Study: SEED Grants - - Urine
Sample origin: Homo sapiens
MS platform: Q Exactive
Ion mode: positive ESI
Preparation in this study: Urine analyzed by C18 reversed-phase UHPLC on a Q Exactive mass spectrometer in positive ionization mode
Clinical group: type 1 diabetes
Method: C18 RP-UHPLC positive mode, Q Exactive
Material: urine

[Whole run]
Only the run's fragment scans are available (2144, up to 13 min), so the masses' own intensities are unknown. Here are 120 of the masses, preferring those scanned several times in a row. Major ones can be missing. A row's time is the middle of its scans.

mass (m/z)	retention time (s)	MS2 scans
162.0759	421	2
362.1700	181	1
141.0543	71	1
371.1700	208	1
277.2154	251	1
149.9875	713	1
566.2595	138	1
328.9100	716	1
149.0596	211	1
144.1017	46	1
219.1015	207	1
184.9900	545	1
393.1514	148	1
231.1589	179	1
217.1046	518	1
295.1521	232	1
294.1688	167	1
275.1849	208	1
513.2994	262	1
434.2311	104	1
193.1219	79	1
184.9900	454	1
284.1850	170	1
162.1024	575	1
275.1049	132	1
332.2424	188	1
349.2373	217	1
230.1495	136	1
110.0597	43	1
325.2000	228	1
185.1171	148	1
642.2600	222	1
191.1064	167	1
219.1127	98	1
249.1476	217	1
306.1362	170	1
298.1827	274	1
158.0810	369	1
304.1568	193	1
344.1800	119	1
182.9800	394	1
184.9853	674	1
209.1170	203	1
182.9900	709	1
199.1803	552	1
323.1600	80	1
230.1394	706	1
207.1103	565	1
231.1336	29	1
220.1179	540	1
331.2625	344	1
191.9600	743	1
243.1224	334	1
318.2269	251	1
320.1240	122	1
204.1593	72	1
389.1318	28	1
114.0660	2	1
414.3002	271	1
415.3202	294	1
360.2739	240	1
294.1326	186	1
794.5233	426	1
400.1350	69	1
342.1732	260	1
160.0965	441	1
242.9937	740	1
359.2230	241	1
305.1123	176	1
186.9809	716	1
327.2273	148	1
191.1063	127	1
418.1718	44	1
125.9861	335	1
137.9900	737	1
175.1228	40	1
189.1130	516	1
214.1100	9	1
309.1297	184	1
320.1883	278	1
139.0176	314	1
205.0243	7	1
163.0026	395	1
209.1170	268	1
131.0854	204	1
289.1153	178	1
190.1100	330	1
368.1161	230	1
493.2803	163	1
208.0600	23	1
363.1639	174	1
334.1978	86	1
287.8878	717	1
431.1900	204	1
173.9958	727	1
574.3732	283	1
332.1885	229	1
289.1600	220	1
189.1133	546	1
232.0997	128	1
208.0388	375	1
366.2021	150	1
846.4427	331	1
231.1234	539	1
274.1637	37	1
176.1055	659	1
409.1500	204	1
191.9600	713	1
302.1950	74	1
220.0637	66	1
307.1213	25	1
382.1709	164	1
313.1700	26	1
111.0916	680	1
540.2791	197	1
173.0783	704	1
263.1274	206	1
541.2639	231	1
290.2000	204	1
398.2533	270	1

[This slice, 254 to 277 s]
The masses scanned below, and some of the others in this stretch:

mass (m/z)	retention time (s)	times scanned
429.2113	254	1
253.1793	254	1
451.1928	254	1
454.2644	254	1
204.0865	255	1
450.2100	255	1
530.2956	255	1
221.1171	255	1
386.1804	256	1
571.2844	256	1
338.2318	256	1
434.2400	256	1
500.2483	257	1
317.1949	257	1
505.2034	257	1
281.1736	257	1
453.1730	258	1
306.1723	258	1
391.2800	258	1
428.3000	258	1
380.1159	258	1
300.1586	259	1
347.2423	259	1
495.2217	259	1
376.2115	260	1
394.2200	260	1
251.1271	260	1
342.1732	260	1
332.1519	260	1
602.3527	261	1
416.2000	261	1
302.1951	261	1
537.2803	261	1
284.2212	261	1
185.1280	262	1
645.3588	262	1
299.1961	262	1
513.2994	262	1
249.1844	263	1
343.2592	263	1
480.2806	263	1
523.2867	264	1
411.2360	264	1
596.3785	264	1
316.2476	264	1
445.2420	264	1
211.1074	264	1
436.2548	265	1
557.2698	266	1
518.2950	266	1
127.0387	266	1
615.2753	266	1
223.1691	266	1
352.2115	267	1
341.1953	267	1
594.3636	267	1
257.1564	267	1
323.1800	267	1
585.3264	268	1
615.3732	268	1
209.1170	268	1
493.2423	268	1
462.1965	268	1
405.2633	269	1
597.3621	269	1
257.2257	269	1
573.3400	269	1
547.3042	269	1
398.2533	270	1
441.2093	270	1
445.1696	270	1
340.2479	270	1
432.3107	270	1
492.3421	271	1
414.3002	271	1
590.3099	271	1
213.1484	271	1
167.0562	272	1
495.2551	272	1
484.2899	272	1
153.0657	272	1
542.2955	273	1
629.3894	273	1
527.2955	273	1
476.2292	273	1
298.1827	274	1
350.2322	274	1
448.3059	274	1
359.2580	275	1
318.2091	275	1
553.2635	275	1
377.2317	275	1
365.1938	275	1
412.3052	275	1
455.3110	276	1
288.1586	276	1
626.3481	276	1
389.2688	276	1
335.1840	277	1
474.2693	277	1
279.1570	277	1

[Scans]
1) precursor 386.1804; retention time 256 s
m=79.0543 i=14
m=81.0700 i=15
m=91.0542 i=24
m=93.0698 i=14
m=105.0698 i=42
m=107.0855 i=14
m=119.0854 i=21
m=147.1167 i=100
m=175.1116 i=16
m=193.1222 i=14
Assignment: Assigned product ions: 147.1167 C11H15+, 105.0698 C8H9+, 91.0542 C7H7+. Likely formula C18H24O8 ([M+NH4]+, ion C18H28NO8+).

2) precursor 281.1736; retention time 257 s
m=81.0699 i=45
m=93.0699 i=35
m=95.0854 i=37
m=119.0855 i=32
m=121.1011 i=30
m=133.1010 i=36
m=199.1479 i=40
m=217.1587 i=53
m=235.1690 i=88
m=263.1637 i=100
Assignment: Fragment formulas: 263.1637 C16H23O3+, 235.1690 C15H23O2+, 217.1587 C15H21O+. Ion formula C16H25O4+; adduct and structure open.

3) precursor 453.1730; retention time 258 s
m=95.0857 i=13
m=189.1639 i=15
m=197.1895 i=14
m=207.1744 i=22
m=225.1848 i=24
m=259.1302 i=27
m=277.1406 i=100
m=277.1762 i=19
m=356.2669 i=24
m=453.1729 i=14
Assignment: Fragments: 277.1406 C14H22NaO4+, 259.1302 C14H20NaO3+, 225.1848 C14H25O2+, 207.1744 C14H23O+. Likely formula C20H30O10 ([M+Na]+, ion C20H30NaO10+).

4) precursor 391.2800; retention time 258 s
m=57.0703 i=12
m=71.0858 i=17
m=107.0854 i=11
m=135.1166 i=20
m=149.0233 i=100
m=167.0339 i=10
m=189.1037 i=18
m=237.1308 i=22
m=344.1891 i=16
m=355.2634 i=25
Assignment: Small ions: 135.1166 C10H15+, 107.0854 C8H11+, 71.0858 C5H11+, 57.0703 C4H9+.

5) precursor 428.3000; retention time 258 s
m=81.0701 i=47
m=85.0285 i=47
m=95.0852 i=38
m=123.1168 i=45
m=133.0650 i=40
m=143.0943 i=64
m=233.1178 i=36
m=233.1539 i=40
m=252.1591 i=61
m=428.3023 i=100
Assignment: Assigned product ions: 252.1591 C14H22NO3+, 85.0285 C4H5O2+, 81.0701 C6H9+. Ion formula probably C23H42NO6+.

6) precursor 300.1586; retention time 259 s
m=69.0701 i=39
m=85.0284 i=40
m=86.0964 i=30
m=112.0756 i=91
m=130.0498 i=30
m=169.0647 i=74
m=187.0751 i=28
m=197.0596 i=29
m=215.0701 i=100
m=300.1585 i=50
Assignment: Assigned product ions: 215.0701 C13H11O3+, 169.0647 C12H9O+, 112.0756 C6H10NO+, 85.0284 C4H5O2+. Ion formula C18H22NO3+; adduct and structure open.

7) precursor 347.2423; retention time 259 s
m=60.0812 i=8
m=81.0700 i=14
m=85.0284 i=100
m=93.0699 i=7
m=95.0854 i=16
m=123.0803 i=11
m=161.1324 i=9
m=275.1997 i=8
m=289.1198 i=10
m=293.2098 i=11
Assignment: Peaks explained: 293.2098 C18H29O3+, 161.1324 C12H17+, 123.0803 C8H11O+, 95.0854 C7H11+, 85.0284 C4H5O2+, 81.0700 C6H9+. Likely formula C18H34O6 ([M+H]+, ion C18H35O6+).

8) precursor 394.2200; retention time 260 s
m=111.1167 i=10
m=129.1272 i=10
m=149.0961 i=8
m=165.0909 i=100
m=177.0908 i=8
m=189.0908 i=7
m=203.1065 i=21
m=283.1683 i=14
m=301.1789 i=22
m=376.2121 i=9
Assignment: Ion formula C21H32NO6+; adduct and structure open.

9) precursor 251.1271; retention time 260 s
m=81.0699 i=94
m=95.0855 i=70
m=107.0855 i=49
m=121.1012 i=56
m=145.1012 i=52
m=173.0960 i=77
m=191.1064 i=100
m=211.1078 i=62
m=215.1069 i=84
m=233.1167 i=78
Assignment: Assigned ions: 233.1167 C14H17O3+, 215.1069 C14H15O2+, 191.1064 C12H15O2+, 173.0960 C12H13O+, 95.0855 C7H11+, 81.0699 C6H9+. Ion formula C14H19O4+; adduct and structure open.

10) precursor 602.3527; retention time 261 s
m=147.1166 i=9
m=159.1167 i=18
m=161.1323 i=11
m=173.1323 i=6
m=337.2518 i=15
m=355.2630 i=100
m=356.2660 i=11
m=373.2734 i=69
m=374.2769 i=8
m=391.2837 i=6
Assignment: Fragments: 373.2734 C24H37O3+, 159.1167 C12H15+. Ion formula C30H52NO11+; adduct and structure open.

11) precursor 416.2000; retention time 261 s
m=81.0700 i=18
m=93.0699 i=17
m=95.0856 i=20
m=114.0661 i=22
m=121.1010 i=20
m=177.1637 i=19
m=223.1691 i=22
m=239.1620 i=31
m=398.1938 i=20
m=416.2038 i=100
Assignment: Ranked ion formulas (unconfirmed): C22H30N3O3S+ 0.43. Small ions: 121.1010 C9H13+, 114.0661 C4H8N3O+, 95.0856 C7H11+, 93.0699 C7H9+, 81.0700 C6H9+.

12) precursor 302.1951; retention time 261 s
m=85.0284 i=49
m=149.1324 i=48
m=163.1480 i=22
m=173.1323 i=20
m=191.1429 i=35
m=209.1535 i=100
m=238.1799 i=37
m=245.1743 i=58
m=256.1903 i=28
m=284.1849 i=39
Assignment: Peaks explained: 284.1849 C15H26NO4+, 245.1743 C13H25O4+, 238.1799 C14H24NO2+, 209.1535 C13H21O2+, 149.1324 C11H17+, 85.0284 C4H5O2+. Likely formula C15H27NO5 ([M+H]+, ion C15H28NO5+).
Possible structures for C15H27NO5 [M+H]+ (probability):
- 0.22 O=C(O)CCCCCCCCCCCC(=O)NCC(=O)O (in silico)
- 0.78 not listed

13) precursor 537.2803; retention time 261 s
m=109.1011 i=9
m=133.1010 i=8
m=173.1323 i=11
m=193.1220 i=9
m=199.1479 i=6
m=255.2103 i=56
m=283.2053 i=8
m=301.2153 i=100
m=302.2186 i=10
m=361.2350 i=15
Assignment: Ranked ion formulas (unconfirmed): C27H41N2O9+ 0.43. Small ions: 173.1323 C13H17+, 133.1010 C10H13+, 109.1011 C8H13+.

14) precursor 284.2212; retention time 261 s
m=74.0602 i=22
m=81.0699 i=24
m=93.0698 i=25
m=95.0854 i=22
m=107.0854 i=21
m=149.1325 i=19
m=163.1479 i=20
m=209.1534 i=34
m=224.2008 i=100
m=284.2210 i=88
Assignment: Ion formula probably C16H30NO3+. Another ion of the same compound would help confirm this.

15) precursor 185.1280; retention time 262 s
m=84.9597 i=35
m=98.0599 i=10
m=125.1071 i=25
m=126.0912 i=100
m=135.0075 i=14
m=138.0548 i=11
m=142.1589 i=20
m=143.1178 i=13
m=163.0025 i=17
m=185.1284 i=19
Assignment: Fragments: 143.1178 C7H15N2O+, 126.0912 C7H12NO+, 125.1071 C7H13N2+, 98.0599 C5H8NO+. Likely formula C9H16N2O2 ([M+H]+, ion C9H17N2O2+).
Possible structures for C9H16N2O2 [M+H]+ (probability):
- 0.46 N-[3-(2-oxopyrrolidin-1-yl)propyl]acetamide, CC(=O)NCCCN1CCCC1=O
- 0.54 not listed

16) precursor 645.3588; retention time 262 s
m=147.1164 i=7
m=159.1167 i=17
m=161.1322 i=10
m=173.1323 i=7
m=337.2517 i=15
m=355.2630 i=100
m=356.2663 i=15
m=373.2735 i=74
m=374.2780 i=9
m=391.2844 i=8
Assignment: Ranked ion formulas (unconfirmed): C31H53N2O12+ 0.14. Small ions: 173.1323 C13H17+, 161.1322 C12H17+, 159.1167 C12H15+, 147.1164 C11H15+.

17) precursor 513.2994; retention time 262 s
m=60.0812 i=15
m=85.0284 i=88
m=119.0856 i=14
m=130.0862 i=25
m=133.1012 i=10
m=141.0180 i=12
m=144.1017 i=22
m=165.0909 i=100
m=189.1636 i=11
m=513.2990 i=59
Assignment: Ranked ion formulas (unconfirmed): C22H45N2O11+ 0.17. Small ions: 144.1017 C7H14NO2+, 130.0862 C6H12NO2+, 119.0856 C9H11+, 85.0284 C4H5O2+, 60.0812 C3H10N+. Possible markers: 85.0284 (the acylcarnitine marker).

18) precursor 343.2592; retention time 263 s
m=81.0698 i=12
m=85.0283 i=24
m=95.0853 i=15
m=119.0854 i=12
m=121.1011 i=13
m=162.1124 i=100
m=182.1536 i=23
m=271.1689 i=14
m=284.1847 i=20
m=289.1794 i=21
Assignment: Ranked ion formulas (unconfirmed): C18H35N2O4+ 0.29. Small ions: 162.1124 C7H16NO3+, 121.1011 C9H13+, 95.0853 C7H11+, 85.0283 C4H5O2+, 81.0698 C6H9+.

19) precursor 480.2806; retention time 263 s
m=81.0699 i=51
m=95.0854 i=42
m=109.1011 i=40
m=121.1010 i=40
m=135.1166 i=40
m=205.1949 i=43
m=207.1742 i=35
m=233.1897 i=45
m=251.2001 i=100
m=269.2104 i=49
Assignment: Peaks explained: 269.2104 C16H29O3+, 251.2001 C16H27O2+, 233.1897 C16H25O+, 81.0699 C6H9+. Likely formula C22H38O10 ([M+NH4]+, ion C22H42NO10+).

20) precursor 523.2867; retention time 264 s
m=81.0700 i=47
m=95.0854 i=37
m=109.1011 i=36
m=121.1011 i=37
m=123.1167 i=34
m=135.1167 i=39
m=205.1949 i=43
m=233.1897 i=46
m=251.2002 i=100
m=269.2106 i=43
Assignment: Assigned ions: 269.2106 C16H29O3+, 251.2002 C16H27O2+, 233.1897 C16H25O+, 205.1949 C15H25+, 135.1167 C10H15+, 81.0700 C6H9+. Likely formula C23H39NO11 ([M+NH4]+, ion C23H43N2O11+).

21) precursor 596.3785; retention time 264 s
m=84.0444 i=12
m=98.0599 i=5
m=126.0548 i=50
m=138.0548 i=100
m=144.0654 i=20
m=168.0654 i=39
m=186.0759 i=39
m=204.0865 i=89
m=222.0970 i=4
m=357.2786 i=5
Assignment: Assigned product ions: 204.0865 C8H14NO5+, 186.0759 C8H12NO4+, 168.0654 C8H10NO3+, 144.0654 C6H10NO3+, 138.0548 C7H8NO2+, 126.0548 C6H8NO2+. [M+H]+ of C32H53NO9; a weak lead is CC(=O)NC1C(OC2CC3C4CCC(C(C)CCC(=O)O)C4(C)CCC3C3(C)CCC(O)CC23)OC(CO)C(O)C1O or something close to it.
Possible structures for C32H53NO9 [M+H]+ (probability):
- 0.11 CC(=O)NC1C(OC2CC3C4CCC(C(C)CCC(=O)O)C4(C)CCC3C3(C)CCC(O)CC23)OC(CO)C(O)C1O
- 0.08 CC(=O)NC1C(OC2CCC3(C)C(C2)CC(O)C2C3CCC3(C)C(C(C)CCC(=O)O)CCC23)OC(CO)C(O)C1O
- 0.05 CC(=O)NC1C(OC2CC3CC(O)CCC3(C)C3CCC4(C)C(C(C)CCC(=O)O)CCC4C23)OC(CO)C(O)C1O
- 0.05 CC(=O)NC1C(OC2CCC3(C)C(CCC4C3CC(O)C3(C)C(C(C)CCC(=O)O)CCC43)C2)OC(CO)C(O)C1O
- 0.04 CC(=O)NC1C(OC2CCC3(C)C(C2)C(O)CC2C4CCC(C(C)CCC(=O)O)C4(C)CCC23)OC(CO)C(O)C1O
- 0.67 not listed

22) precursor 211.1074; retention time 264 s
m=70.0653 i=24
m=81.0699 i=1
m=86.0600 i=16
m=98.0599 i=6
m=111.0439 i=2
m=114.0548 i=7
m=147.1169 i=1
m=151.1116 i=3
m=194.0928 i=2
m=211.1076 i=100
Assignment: Assigned product ions: 114.0548 C5H8NO2+, 98.0599 C5H8NO+, 86.0600 C4H8NO+, 70.0653 C4H8N+. [M+H]+ of C10H14N2O3; a weak lead is Cyclic-Pro-hyp, O=C1C2CC(O)CN2C(=O)C2CCCN12 or something close to it.

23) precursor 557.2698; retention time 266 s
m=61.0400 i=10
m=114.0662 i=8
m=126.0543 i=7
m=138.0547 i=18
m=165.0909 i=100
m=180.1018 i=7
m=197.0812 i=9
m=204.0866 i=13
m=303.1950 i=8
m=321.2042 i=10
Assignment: Ranked ion formulas (unconfirmed): C26H41N2O11+ 0.26. Small ions: 114.0662 C4H8N3O+.

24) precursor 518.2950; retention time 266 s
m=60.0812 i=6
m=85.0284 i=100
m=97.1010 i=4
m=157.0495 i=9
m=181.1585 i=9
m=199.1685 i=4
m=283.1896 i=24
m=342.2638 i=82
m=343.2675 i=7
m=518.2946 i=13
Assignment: Ranked ion formulas (unconfirmed): C25H44NO10+ 0.78. Mass differences fit C6H8O6 to 342.2638. Small ions: 85.0284 C4H5O2+, 60.0812 C3H10N+. Possible markers: 85.0284 (the acylcarnitine marker).

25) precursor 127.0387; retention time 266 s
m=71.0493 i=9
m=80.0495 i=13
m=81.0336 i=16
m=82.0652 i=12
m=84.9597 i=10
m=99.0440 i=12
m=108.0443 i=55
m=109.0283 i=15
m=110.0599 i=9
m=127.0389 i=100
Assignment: Mass differences fit H2O to 109.0283, CO to 99.0440, CH2O2 to 81.0336. Small ions: 109.0283 C6H5O2+, 99.0440 C5H7O2+, 81.0336 C5H5O+, 71.0493 C4H7O+.

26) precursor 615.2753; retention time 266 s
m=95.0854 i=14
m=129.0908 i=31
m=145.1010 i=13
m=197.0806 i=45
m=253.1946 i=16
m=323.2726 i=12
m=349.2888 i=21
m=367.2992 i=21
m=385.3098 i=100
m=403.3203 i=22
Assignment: Ranked ion formulas (unconfirmed): C28H43N2O13+ 0.47. Small ions: 145.1010 C11H13+, 95.0854 C7H11+.

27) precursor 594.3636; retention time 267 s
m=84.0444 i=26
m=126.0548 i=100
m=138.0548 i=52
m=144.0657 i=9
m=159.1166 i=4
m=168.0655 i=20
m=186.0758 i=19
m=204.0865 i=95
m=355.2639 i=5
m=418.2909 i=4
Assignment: Fragment formulas: 204.0865 C8H14NO5+, 186.0758 C8H12NO4+, 168.0655 C8H10NO3+, 138.0548 C7H8NO2+, 126.0548 C6H8NO2+, 84.0444 C4H6NO+. [M+H]+ of C32H51NO9; a weak lead is CC(=O)NC1C(OC2C=C3CC(O)CCC3(C)C3CCC4(C)C(C(C)CCC(=O)O)CCC4C23)OC(CO)C(O)C1O or something close to it.
Possible structures (probability):
- 0.34 CC(=O)NC1C(OC2C=C3CC(O)CCC3(C)C3CCC4(C)C(C(C)CCC(=O)O)CCC4C23)OC(CO)C(O)C1O as [M+H]+
- 0.08 CC(=O)NC1C(OC2CCC3(C)C(C2)C(O)C(O)C2C4CCC(C(C)CCC(=O)O)C4(C)CCC23)OC(CO)C(O)C1O as [M+H-H2O]+
- 0.58 not listed

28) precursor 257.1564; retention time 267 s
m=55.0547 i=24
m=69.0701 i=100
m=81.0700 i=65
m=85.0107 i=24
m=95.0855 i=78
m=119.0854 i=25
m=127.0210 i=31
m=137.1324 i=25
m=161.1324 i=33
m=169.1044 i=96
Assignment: Fragments: 169.1044 C10H17S+, 95.0855 C7H11+, 81.0700 C6H9+, 69.0701 C5H9+. Ion formula probably C14H25O2S+.

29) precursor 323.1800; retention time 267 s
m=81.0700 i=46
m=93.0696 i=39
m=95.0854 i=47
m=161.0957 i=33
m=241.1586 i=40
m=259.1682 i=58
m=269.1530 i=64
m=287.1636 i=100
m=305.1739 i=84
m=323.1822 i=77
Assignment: Small ions: 95.0854 C7H11+, 93.0696 C7H9+, 81.0700 C6H9+.

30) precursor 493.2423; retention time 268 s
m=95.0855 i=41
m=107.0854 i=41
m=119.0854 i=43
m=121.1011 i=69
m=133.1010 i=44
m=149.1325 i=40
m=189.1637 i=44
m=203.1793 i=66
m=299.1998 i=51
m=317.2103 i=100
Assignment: Assigned product ions: 317.2103 C20H29O3+, 299.1998 C20H27O2+, 203.1793 C15H23+, 189.1637 C14H21+, 133.1010 C10H13+, 121.1011 C9H13+. Ion formula probably C26H37O9+.

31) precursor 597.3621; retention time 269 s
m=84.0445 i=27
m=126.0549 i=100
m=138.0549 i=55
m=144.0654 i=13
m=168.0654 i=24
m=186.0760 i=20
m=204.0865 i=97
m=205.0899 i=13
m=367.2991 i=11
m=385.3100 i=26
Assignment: Fragment formulas: 385.3100 C26H41O2+, 367.2991 C26H39O+. Ion formula probably C32H53O10+. Much of the strong signal is not assigned to this ion.

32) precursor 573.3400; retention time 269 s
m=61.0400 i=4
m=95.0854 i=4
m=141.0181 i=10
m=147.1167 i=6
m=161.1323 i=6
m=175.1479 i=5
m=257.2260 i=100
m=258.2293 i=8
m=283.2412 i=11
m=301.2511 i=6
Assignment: Small ions: 161.1323 C12H17+, 147.1167 C11H15+.

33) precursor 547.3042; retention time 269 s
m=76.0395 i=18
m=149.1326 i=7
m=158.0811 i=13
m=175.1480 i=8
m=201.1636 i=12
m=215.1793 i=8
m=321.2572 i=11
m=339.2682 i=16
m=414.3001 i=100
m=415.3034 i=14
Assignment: Assigned ions: 339.2682 C24H35O+, 201.1636 C15H21+, 158.0811 C7H12NO3+, 76.0395 C2H6NO2+. Ion formula C26H47N2O8S+; adduct and structure open.

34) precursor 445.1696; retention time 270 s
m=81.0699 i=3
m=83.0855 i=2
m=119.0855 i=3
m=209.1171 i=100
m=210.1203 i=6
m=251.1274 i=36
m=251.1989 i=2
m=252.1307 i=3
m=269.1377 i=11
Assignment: Assigned product ions: 269.1377 C14H21O5+, 251.1274 C14H19O4+, 209.1171 C12H17O3+. Likely formula C20H28O11 ([M+H]+, ion C20H29O11+).
Possible structures for C20H28O11 [M+H]+ (probability):
- 0.11 CCCCCc1oc(CCC(=O)OC2OC(C(=O)O)C(O)C(O)C2O)c(C(=O)O)c1C (in silico)
- 0.89 not listed

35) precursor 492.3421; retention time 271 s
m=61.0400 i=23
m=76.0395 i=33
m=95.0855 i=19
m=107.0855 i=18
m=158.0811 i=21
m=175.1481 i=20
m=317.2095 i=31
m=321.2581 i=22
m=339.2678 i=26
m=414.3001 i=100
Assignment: Assigned product ions: 414.3001 C26H40NO3+, 339.2678 C24H35O+, 321.2581 C24H33+, 175.1481 C13H19+, 158.0811 C7H12NO3+, 76.0395 C2H6NO2+. Likely formula C27H45N3O5 ([M+H]+, ion C27H46N3O5+).
Possible structures for C27H45N3O5 [M+H]+ (probability):
- 0.15 CC(CCC(=O)NCC(=O)O)C1CCC2C3C(O)CC4CC(NC(N)=O)CCC4(C)C3CCC12C (in silico)
- 0.85 not listed

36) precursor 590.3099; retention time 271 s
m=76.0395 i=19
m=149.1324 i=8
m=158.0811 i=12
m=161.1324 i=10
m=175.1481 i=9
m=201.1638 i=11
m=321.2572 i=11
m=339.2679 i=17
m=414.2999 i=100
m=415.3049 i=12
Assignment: Ranked ion formulas (unconfirmed): C27H48N3O9S+ 0.26; C28H49NO10P+ 0.15. Small ions: 161.1324 C12H17+, 158.0811 C7H12NO3+, 149.1324 C11H17+, 76.0395 C2H6NO2+.

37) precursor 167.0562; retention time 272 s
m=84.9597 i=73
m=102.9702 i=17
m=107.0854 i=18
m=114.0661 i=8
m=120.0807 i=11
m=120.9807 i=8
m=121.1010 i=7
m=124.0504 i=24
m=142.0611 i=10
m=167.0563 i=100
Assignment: Likely formula C6H6N4O2 ([M+H]+, ion C6H7N4O2+).

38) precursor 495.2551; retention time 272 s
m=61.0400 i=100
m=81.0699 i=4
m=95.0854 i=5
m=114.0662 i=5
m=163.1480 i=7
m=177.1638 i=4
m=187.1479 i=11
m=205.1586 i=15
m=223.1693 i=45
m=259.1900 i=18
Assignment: Ion formula probably C26H39O9+. This scan alone may not settle the call. Much of the strong signal is not assigned to this ion.

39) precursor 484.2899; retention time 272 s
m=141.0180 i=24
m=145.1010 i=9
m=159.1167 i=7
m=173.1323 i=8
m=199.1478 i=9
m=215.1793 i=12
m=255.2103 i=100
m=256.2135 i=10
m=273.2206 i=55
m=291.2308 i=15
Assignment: Peaks explained: 273.2206 C19H29O+, 255.2103 C19H27+, 141.0180 C6H5O4+. [M+NH4]+ of C25H38O8; probably Androsterone glucuronide, CC12CCC3C(CCC4CC(OC5OC(C(=O)O)C(O)C(O)C5O)CCC43C)C1CCC2=O or a near isomer. Likely class: Steroids and steroid derivatives.

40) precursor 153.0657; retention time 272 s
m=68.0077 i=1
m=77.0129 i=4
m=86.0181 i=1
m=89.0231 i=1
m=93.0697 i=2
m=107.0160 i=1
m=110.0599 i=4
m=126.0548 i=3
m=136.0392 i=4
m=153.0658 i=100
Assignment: Assigned product ions: 136.0392 C7H6NO2+, 126.0548 C6H8NO2+, 110.0599 C6H8NO+, 77.0129 C4HN2+. Likely N1-Methyl-2-pyridone-5-carboxamide, Cn1cc(C(N)=O)ccc1=O (C7H8N2O2, [M+H]+).
Possible structures for C7H8N2O2 [M+H]+ (probability):
- 0.84 N1-Methyl-2-pyridone-5-carboxamide, Cn1cc(C(N)=O)ccc1=O
- 0.16 not listed

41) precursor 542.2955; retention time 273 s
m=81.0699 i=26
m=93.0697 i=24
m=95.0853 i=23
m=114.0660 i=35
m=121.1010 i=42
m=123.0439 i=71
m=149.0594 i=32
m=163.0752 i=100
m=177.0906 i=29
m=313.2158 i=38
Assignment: Ranked ion formulas (unconfirmed): C27H44NO10+ 0.84. Assuming C27H44NO10+: peaks explained: 313.2158 C21H29O2+, 163.0752 C10H11O2+, 123.0439 C7H7O2+, 121.1010 C9H13+.

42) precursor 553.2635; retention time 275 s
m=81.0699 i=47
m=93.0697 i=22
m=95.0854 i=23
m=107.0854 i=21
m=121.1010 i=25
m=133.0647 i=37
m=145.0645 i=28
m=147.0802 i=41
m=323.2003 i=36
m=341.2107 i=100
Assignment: Ranked ion formulas (unconfirmed): C28H41O11+ 0.82. Top candidate: [M+H]+ of C28H40O11. Assuming C28H41O11+: peaks explained: 341.2107 C22H29O3+, 147.0802 C10H11O+, 81.0699 C6H9+.

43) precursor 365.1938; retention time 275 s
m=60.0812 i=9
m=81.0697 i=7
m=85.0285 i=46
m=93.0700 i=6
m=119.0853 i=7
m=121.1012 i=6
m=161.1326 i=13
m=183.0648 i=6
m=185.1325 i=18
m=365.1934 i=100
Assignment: Ion formula probably C18H30NaO6+. This scan alone may not settle the call.

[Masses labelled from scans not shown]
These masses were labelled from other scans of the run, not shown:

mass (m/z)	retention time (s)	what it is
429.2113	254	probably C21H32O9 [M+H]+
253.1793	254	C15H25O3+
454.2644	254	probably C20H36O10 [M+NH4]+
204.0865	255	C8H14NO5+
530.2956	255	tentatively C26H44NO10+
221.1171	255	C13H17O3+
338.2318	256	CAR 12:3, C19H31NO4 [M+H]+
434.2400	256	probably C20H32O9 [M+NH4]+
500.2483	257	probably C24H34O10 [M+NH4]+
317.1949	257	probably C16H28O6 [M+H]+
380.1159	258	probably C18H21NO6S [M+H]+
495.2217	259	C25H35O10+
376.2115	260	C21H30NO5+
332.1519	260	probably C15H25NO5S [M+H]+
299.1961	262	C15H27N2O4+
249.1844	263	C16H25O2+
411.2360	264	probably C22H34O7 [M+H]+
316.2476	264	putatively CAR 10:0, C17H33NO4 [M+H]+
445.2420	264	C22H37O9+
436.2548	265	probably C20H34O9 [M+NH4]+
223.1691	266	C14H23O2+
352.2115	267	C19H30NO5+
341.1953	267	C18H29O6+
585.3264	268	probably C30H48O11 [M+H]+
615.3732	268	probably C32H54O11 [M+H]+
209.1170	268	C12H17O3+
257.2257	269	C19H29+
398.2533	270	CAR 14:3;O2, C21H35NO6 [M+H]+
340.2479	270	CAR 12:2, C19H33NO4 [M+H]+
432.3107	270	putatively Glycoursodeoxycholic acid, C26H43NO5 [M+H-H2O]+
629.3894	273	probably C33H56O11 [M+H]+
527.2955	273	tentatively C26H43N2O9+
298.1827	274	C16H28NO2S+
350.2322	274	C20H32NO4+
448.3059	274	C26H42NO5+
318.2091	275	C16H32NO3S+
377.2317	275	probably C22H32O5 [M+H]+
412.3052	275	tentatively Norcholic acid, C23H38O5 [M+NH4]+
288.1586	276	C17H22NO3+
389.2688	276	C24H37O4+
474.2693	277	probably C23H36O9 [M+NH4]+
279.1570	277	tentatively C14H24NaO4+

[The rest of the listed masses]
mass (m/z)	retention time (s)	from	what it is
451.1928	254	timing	probably [M+Na]+ of the molecule that gives 429.2113 (C21H32O9)
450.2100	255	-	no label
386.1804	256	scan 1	probably C18H24O8 [M+NH4]+
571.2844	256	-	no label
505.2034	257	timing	probably [M+Na]+ of the molecule that gives 500.2483 (C24H34O10)
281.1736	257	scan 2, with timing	probably [M+H-2H2O]+ of the molecule that gives 317.1949 (C16H28O6)
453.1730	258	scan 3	probably C20H30O10 [M+Na]+
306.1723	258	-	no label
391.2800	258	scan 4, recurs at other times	no label (perhaps background, or a peak's tail)
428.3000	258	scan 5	tentatively C23H42NO6+
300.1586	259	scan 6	C18H22NO3+
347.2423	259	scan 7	probably C18H34O6 [M+H]+
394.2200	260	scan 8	C21H32NO6+
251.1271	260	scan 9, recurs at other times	C14H19O4+ (perhaps background, or a peak's tail)
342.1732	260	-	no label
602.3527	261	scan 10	probably C30H52NO11+
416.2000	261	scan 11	no label
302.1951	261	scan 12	probably C15H27NO5 [M+H]+
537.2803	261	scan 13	no label
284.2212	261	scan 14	tentatively C16H30NO3+
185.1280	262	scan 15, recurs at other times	probably C9H16N2O2 [M+H]+ (perhaps background, or a peak's tail)
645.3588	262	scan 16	no label
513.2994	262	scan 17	no label
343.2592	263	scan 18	no label
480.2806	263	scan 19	probably C22H38O10 [M+NH4]+
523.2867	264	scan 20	probably C23H39NO11 [M+NH4]+
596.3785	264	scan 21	tentatively CC(=O)NC1C(OC2CC3C4CCC(C(C)CCC(=O)O)C4(C)CCC3C3(C)CCC(O)CC23)OC(CO)C(O)C1O or an isomer, C32H53NO9 [M+H]+
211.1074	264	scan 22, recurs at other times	tentatively Cyclic-Pro-hyp or an isomer, C10H14N2O3 [M+H]+ (perhaps background, or a peak's tail)
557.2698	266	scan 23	no label
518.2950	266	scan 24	no label
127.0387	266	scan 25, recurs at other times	no label (perhaps background, or a peak's tail)
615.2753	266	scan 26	no label
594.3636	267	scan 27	tentatively CC(=O)NC1C(OC2C=C3CC(O)CCC3(C)C3CCC4(C)C(C(C)CCC(=O)O)CCC4C23)OC(CO)C(O)C1O or an isomer, C32H51NO9 [M+H]+
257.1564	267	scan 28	tentatively C14H25O2S+
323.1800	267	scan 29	no label
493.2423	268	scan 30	tentatively C26H37O9+
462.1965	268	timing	probably [M+NH4]+ of the molecule that gives 445.1696 (C20H28O11)
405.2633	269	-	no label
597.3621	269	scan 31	tentatively C32H53O10+ (the spectrum may be mixed)
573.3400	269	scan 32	no label
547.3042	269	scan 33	probably C26H47N2O8S+
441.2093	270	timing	probably [M+Na]+ of the molecule that gives 436.2548 (C20H34O9)
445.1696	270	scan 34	probably C20H28O11 [M+H]+
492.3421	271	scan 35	probably C27H45N3O5 [M+H]+
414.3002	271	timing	probably [M+H-2H2O]+ of the molecule that gives 432.3107 (putatively Glycoursodeoxycholic acid)
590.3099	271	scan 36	no label
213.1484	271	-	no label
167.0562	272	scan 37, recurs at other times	probably C6H6N4O2 [M+H]+ (perhaps background, or a peak's tail)
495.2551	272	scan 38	tentatively C26H39O9+ (the spectrum may be mixed)
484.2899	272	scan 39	likely Androsterone glucuronide or an isomer, C25H38O8 [M+NH4]+
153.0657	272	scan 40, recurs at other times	likely N1-Methyl-2-pyridone-5-carboxamide, C7H8N2O2 [M+H]+ (perhaps background, or a peak's tail)
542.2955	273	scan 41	no label
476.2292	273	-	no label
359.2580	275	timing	probably [M+H-2H2O]+ of the molecule that gives 412.3052 (tentatively Norcholic acid)
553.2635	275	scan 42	no label
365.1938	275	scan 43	tentatively C18H30NaO6+
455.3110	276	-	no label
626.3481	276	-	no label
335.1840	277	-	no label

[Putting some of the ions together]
- At 254 s, 2 masses probably come from one molecule, C21H32O9: 429.2113 [M+H]+ and 451.1928 [M+Na]+.
- At 257 s, 2 masses probably come from one molecule, C24H34O10: 500.2483 [M+NH4]+ and 505.2034 [M+Na]+.
- At 257 s, 2 masses probably come from one molecule, C16H28O6: 317.1949 [M+H]+ and 281.1736 [M+H-2H2O]+.
- At 265 s, 2 masses probably come from one molecule, C20H34O9: 436.2548 [M+NH4]+ and 441.2093 [M+Na]+.
- At 270 s, 2 masses probably come from one molecule, C20H28O11: 445.1696 [M+H]+ and 462.1965 [M+NH4]+.
- At 270 s, 2 masses probably come from one molecule, putatively Glycoursodeoxycholic acid (C26H43NO5): 432.3107 [M+H-H2O]+ and 414.3002 [M+H-2H2O]+.
- At 275 s, 2 masses probably come from one molecule, tentatively Norcholic acid (C23H38O5): 412.3052 [M+NH4]+ and 359.2580 [M+H-2H2O]+.